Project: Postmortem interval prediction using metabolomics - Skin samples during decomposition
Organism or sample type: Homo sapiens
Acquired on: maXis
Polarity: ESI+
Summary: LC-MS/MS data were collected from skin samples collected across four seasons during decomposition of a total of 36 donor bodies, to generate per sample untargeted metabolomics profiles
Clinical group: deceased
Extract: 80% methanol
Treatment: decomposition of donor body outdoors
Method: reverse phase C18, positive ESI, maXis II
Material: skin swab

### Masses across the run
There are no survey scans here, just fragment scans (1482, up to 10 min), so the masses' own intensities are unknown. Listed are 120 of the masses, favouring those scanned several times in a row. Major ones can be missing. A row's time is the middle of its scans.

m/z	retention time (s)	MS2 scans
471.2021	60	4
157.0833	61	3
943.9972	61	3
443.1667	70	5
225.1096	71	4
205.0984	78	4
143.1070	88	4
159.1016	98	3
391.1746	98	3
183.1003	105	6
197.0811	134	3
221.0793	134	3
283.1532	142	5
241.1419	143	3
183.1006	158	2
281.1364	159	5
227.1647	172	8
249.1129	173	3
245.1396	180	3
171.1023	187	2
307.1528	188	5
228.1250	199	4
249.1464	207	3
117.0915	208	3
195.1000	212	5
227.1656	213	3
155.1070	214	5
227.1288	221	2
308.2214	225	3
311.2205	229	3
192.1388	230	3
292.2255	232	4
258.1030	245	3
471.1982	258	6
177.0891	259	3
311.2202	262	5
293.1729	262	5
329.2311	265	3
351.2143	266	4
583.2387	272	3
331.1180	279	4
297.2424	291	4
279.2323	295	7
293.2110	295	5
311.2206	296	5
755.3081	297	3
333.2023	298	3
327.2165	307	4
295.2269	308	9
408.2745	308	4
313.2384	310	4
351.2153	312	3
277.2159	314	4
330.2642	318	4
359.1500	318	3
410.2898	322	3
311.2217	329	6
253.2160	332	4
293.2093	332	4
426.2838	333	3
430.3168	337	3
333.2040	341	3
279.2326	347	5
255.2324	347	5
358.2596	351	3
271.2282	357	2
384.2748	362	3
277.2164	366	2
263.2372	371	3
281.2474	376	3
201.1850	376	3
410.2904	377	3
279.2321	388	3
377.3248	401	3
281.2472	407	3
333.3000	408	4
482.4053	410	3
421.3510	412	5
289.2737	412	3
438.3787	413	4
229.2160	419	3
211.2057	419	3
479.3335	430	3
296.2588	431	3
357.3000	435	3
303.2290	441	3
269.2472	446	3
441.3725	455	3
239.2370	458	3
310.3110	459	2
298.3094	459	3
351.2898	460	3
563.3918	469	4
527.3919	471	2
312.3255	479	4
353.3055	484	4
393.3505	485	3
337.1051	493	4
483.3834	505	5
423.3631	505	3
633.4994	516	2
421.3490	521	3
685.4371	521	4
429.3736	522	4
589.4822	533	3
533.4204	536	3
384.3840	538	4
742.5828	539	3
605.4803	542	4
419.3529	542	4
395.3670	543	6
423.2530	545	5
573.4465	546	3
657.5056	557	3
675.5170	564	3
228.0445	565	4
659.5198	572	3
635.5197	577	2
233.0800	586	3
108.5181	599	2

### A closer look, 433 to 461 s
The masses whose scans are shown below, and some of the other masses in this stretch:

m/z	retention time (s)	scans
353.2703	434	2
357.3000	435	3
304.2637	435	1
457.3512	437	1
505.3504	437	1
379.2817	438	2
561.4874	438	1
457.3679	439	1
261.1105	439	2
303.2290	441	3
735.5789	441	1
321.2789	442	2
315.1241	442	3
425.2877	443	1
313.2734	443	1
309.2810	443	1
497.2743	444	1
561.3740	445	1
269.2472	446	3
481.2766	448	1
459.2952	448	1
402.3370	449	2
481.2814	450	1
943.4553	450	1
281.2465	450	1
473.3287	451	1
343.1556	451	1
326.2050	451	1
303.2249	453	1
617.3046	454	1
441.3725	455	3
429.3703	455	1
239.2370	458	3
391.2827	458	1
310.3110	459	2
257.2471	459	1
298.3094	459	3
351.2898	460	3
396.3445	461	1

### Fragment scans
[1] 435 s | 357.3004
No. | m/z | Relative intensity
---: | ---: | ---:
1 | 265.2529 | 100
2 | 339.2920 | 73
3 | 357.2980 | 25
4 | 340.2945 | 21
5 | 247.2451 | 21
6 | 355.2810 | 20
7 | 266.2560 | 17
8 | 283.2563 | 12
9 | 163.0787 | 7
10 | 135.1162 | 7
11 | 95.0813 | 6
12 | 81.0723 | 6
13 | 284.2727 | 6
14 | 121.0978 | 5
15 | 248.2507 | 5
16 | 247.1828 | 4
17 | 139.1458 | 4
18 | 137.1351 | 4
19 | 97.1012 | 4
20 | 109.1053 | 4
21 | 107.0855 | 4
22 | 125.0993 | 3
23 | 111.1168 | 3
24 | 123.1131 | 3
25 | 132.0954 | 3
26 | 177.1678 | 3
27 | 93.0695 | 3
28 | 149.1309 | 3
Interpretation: Level 3: C21H40O4 | [M+H]+ | MG 18:1 or isomer. Compound class: monoacylglycerol.

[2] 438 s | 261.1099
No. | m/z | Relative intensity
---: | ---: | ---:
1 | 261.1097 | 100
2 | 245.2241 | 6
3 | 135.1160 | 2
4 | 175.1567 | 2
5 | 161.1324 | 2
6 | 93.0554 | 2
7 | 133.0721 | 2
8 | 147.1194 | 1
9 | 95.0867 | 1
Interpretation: Composition C13H18NaO4+; not identified further. Another ion of the same compound would help confirm this.

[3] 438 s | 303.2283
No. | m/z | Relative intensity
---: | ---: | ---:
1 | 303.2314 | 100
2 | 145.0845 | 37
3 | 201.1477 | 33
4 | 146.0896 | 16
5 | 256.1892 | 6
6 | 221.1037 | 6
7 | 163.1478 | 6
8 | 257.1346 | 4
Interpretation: Composition C18H32NaO2+; not identified further. Another ion of the same compound would help confirm this.

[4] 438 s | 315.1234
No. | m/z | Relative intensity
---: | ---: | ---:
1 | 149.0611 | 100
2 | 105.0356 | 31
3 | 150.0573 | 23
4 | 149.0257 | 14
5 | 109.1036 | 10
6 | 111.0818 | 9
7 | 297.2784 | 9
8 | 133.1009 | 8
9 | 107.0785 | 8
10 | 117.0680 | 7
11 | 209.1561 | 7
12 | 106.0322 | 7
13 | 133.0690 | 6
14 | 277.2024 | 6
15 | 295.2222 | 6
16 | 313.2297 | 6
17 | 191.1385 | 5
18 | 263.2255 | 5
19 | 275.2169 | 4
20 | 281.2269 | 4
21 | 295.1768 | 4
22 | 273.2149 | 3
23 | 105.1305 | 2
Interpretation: [M+H]+ of C18H18O5; best candidate, uncertain: Diethylene glycol dibenzoate, O=C(OCCOCCOC(=O)c1ccccc1)c1ccccc1. A better scan would help confirm this. (p = 0.53).
Chance of each structure for C18H18O5 [M+H]+:
- Diethylene glycol dibenzoate, O=C(OCCOCCOC(=O)c1ccccc1)c1ccccc1 (0.53)
- other (0.47)

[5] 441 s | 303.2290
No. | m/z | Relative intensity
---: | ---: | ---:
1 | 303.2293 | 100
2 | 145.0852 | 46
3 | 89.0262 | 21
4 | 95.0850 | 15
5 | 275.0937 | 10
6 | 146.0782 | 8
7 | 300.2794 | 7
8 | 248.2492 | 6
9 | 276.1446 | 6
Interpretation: Composition C18H32NaO2+; not identified further. Another ion of the same compound would help confirm this.

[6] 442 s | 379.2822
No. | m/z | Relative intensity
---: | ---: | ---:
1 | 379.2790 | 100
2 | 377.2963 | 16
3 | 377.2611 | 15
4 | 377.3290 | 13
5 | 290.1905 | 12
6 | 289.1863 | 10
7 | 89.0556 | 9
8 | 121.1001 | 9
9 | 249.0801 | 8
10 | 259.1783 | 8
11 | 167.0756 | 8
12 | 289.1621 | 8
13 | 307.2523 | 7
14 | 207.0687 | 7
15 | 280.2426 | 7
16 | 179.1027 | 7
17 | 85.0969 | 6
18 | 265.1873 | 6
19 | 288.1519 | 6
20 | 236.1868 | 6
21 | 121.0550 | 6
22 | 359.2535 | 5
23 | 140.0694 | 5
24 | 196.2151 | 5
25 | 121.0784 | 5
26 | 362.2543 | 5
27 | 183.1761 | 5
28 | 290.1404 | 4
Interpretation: Appears at about the same time as scan 1, and together they fit one molecule, C21H40O4, as [M+H]+ there and [M+Na]+ here. That would make the ion C21H40NaO4+.

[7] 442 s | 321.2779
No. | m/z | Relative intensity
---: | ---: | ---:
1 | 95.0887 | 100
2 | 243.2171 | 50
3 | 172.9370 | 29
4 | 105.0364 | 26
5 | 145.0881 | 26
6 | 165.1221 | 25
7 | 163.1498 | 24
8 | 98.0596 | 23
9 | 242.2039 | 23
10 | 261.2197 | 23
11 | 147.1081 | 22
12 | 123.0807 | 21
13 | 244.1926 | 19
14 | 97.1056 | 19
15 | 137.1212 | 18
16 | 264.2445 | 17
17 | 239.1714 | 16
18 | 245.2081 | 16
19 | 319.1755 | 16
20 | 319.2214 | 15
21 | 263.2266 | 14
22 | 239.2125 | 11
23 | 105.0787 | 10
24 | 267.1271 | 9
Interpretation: Best ion formula, uncertain: C21H37O2+. Another ion of the same compound would help confirm this. Some main peaks are unassigned, so the spectrum may be mixed.

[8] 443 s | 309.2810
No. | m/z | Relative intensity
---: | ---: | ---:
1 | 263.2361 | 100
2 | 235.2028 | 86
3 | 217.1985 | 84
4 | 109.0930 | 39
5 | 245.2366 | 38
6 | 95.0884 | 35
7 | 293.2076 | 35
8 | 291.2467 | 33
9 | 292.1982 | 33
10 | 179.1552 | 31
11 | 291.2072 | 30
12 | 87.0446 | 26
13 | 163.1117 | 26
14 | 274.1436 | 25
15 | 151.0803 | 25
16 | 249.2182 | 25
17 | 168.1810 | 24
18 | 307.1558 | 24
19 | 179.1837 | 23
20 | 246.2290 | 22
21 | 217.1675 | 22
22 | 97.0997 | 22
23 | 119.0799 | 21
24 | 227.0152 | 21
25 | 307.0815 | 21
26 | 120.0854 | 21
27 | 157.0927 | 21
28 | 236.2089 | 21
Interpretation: Best ion formula, uncertain: C20H37O2+. A better scan would help confirm this. Some main peaks are unassigned, so the spectrum may be mixed.

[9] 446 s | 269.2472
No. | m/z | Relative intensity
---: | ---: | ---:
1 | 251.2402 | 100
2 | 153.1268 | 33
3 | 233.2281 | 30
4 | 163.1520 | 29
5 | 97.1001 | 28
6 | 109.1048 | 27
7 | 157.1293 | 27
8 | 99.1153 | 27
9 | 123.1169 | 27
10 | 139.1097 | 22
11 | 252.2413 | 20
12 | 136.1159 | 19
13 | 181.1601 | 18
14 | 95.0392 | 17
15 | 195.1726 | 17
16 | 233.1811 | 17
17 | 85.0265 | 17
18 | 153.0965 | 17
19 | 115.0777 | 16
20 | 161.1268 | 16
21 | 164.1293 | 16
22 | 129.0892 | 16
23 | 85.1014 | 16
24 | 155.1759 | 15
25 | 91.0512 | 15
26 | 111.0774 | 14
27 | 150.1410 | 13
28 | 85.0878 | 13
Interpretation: Losses from the precursor: 2 H2O to 233.2281. Best ion formula, uncertain: C17H33O2+. Some main peaks are unassigned, so the spectrum may be mixed.

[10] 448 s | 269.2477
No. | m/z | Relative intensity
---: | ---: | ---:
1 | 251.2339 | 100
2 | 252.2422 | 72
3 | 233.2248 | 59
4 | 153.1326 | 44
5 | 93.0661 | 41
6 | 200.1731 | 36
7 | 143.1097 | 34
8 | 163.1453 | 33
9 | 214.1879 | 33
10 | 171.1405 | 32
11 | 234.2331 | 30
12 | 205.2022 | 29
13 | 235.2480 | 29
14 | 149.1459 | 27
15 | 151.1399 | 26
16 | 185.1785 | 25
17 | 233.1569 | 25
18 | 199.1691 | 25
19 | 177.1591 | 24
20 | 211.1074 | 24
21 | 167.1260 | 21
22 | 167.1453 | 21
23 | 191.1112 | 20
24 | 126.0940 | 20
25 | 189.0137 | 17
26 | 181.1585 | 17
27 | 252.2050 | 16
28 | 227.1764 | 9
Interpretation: Best ion formula, uncertain: C17H33O2+. Some main peaks are unassigned, so the spectrum may be mixed.

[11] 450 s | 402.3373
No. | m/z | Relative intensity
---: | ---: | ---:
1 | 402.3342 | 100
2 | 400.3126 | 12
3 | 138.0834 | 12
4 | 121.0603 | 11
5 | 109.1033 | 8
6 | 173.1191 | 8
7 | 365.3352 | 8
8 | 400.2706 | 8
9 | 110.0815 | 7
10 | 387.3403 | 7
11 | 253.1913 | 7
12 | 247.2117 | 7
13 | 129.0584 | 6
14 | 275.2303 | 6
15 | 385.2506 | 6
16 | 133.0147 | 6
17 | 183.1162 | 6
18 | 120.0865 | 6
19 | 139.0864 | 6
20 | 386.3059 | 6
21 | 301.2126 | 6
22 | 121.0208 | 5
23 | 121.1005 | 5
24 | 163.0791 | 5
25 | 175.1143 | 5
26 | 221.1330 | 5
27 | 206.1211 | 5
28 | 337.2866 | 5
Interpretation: Best ion formula, uncertain: C26H44NO2+. A better scan would help confirm this.

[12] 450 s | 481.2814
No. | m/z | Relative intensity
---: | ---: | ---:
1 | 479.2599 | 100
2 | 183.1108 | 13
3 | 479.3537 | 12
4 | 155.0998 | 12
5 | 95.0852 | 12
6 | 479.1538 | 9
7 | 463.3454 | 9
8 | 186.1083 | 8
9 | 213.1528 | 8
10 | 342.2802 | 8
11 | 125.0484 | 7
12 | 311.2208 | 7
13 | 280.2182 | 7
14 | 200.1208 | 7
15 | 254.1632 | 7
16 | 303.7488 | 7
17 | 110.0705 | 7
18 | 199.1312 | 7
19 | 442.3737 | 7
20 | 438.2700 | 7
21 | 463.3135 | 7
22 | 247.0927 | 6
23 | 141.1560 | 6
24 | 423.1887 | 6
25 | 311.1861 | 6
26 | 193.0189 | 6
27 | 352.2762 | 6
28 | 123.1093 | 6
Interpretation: Best ion formula, uncertain: C24H42NaO8+. Another ion of the same compound would help confirm this.

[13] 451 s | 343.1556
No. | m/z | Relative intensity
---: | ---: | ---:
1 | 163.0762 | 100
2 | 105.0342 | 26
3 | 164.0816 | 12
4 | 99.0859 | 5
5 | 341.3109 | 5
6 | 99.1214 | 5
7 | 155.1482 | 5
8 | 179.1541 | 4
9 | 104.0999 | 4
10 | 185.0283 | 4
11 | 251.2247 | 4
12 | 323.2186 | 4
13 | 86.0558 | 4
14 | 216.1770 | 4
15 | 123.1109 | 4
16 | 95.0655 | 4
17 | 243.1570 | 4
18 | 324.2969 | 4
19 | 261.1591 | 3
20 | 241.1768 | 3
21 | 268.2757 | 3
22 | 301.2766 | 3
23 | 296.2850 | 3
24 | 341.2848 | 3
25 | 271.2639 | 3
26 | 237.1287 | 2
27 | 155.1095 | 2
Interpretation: [M+H]+ of C20H22O5; best candidate, uncertain: Di(propylene glycol) dibenzoate, CC(COCC(C)OC(=O)c1ccccc1)OC(=O)c1ccccc1. A better scan would help confirm this. (p = 0.59).
Chance of each structure for C20H22O5 [M+H]+:
- Di(propylene glycol) dibenzoate, CC(COCC(C)OC(=O)c1ccccc1)OC(=O)c1ccccc1 (0.59)
- 2-(2-benzoyloxypropoxy)propyl benzoate, CC(COC(=O)c1ccccc1)OCC(C)OC(=O)c1ccccc1 (0.06)
- 3-(3-benzoyloxypropoxy)propyl benzoate, O=C(OCCCOCCCOC(=O)c1ccccc1)c1ccccc1 (0.05)
- other (0.30)

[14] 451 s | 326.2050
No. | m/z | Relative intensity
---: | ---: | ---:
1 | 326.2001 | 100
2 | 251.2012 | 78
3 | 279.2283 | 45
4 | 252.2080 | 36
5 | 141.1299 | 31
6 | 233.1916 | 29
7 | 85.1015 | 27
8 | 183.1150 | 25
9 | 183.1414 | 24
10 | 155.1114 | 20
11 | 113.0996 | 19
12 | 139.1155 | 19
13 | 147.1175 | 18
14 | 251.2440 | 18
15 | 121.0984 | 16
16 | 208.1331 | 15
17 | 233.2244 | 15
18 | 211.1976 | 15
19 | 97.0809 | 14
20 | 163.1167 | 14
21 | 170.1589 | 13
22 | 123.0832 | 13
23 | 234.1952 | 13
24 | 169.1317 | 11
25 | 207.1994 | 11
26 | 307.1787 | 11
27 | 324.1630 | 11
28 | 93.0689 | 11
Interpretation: Losses from the precursor: C2H2O3 to 252.2080. Low-mass fragments fit 147.1175 C11H15+, 85.1015 C6H13+. No formula scored well. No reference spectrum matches.

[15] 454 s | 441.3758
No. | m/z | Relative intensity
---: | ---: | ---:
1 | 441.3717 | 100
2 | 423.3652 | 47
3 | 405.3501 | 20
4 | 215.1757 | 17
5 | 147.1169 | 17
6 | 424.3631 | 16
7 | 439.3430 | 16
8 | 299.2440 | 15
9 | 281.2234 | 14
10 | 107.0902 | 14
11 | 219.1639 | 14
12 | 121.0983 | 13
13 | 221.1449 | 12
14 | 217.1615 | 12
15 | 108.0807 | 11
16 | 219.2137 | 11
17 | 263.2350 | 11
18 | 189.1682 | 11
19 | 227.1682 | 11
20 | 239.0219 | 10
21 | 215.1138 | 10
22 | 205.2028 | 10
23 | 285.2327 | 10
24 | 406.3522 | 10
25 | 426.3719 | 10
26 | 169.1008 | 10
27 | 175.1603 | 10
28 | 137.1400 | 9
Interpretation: Losses from the precursor: H2O to 423.3652. Best ion formula, uncertain: C30H49O2+. A better scan would help confirm this.

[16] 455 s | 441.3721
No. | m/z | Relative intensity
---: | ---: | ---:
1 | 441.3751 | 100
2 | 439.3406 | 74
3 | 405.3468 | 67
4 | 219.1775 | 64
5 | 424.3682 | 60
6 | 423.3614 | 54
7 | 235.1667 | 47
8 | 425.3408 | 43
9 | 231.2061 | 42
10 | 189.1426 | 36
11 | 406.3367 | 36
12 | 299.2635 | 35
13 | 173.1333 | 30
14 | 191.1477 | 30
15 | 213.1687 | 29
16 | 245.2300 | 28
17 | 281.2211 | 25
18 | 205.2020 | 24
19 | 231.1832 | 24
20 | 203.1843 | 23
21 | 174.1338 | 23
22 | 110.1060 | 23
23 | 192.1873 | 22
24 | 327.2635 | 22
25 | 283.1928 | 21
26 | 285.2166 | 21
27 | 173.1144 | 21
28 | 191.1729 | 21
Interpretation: Losses from the precursor: H2O to 423.3614. Fragment formulas: 425.3408 C29H45O2+, 423.3614 C30H47O+, 173.1333 C13H17+. Best ion formula, uncertain: C30H49O2+. Some main peaks are unassigned, so the spectrum may be mixed.

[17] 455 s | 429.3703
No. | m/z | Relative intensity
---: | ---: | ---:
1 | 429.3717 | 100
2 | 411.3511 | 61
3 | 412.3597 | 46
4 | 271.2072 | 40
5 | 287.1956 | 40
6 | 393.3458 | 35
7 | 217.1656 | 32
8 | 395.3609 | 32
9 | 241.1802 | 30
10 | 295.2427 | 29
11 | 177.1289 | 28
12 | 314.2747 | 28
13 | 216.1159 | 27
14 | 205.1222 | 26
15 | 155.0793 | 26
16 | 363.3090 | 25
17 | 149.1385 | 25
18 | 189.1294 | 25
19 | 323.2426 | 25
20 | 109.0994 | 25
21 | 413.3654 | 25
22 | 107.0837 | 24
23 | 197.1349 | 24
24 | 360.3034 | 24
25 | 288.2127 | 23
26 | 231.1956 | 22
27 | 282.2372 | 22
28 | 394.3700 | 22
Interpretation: Best ion formula, uncertain: C29H49O2+. A better scan would help confirm this. Some main peaks are unassigned, so the spectrum may be mixed.

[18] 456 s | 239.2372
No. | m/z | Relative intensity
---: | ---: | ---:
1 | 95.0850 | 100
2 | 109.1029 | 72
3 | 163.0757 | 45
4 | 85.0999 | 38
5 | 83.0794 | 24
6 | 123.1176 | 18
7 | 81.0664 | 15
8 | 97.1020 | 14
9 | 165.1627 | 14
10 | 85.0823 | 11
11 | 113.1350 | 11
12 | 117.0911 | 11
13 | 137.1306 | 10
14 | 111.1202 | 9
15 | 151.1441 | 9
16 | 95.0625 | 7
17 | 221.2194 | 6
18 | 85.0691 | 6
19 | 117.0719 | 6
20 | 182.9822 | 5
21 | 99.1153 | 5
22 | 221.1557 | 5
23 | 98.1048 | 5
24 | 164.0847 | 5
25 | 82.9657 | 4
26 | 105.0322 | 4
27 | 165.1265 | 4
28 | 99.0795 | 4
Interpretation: Ion C16H31O+, likely [M+H-H2O]+ of C16H32O2; structure open. (p = 0.73). Likely class: Fatty Acyls. A better scan would help confirm this.
Chance of each structure for C16H32O2 [M+H-H2O]+:
- Palmitic acid, CCCCCCCCCCCCCCCC(=O)O (0.26)
- 2,3-dimethyltetradecanoic acid, CCCCCCCCCCCC(C)C(C)C(=O)O (0.06)
- 3,5-dimethyl-tetradecanoic acid, CCCCCCCCCC(C)CC(C)CC(=O)O (0.03)
- other (0.65)

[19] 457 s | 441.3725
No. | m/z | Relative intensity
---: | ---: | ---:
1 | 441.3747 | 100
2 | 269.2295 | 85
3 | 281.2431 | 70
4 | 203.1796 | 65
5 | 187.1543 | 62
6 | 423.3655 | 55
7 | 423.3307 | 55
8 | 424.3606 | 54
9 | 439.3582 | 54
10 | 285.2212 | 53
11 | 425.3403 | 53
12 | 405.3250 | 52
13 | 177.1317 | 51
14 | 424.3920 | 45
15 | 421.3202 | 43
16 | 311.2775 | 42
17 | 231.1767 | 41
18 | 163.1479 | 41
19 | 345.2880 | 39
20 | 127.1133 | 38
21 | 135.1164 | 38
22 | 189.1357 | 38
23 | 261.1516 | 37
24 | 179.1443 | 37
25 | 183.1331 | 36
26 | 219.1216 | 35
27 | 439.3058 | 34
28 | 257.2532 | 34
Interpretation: Losses from the precursor: H2O to 423.3655. Best ion formula, uncertain: C30H49O2+. Some main peaks are unassigned, so the spectrum may be mixed.

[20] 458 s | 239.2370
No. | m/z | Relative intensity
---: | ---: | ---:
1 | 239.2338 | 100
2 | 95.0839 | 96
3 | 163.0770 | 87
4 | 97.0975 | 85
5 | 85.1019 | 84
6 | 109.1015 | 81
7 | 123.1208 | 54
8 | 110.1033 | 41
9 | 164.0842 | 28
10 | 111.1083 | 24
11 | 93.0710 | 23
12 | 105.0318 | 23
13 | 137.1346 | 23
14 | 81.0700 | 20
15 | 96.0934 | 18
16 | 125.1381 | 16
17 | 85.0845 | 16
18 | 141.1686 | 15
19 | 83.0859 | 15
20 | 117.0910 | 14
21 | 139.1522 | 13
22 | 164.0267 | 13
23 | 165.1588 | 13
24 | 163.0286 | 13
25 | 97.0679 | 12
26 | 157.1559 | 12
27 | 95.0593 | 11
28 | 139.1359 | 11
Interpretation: Low-mass fragments fit 85.1019 C6H13+, 83.0859 C6H11+. No formula scored well. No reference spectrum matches.

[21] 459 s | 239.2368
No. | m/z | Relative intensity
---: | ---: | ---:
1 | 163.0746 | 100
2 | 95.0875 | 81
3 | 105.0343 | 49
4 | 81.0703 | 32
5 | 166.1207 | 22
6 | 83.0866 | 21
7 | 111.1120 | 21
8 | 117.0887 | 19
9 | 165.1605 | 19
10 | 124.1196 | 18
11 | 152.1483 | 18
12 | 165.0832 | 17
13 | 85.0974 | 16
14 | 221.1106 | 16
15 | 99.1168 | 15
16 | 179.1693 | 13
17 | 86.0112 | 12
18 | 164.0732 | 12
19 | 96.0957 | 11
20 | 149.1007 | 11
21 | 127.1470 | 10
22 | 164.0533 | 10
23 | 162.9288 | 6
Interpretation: Assigned product ions: 99.1168 C7H15+, 83.0866 C6H11+, 81.0703 C6H9+. Best ion formula, uncertain: C16H31O+. Some main peaks are unassigned, so the spectrum may be mixed.

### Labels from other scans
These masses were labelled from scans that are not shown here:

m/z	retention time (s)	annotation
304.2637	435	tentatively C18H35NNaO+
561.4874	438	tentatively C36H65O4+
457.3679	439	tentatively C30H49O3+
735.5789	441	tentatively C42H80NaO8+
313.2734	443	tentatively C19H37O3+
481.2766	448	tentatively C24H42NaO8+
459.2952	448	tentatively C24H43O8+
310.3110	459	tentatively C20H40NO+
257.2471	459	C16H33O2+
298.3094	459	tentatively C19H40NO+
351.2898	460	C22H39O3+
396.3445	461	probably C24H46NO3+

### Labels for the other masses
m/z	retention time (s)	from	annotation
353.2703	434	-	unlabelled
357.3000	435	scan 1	tentatively MG 18:1 or an isomer, C21H40O4 [M+H]+
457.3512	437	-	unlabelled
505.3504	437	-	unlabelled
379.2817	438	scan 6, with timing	probably [M+Na]+ of the molecule that gives 357.3000 (tentatively MG 18:1 or an isomer)
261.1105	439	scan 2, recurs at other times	probably C13H18NaO4+ (perhaps background, or a peak's tail)
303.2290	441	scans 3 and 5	probably C18H32NaO2+
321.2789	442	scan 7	tentatively C21H37O2+ (the spectrum may be mixed)
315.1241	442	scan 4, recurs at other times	tentatively Diethylene glycol dibenzoate, C18H18O5 [M+H]+, usually a lab contaminant (perhaps background, or a peak's tail)
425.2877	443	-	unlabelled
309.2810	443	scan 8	tentatively C20H37O2+ (the spectrum may be mixed)
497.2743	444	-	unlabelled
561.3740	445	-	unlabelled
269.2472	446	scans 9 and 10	tentatively C17H33O2+ (the spectrum may be mixed)
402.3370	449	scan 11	tentatively C26H44NO2+
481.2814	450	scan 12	tentatively C24H42NaO8+
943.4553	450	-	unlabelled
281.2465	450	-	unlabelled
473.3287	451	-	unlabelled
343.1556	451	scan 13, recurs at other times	tentatively Di(propylene glycol) dibenzoate, C20H22O5 [M+H]+, usually a lab contaminant (perhaps background, or a peak's tail)
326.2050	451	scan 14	unlabelled
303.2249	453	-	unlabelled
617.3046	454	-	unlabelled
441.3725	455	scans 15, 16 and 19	tentatively C30H49O2+
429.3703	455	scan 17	tentatively C29H49O2+ (the spectrum may be mixed)
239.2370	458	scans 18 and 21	probably C16H32O2 [M+H-H2O]+
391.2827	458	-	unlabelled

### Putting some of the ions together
- At 435 s, 2 masses probably come from one molecule, tentatively MG 18:1 or an isomer (C21H40O4): 357.3000 [M+H]+ and 379.2817 [M+Na]+.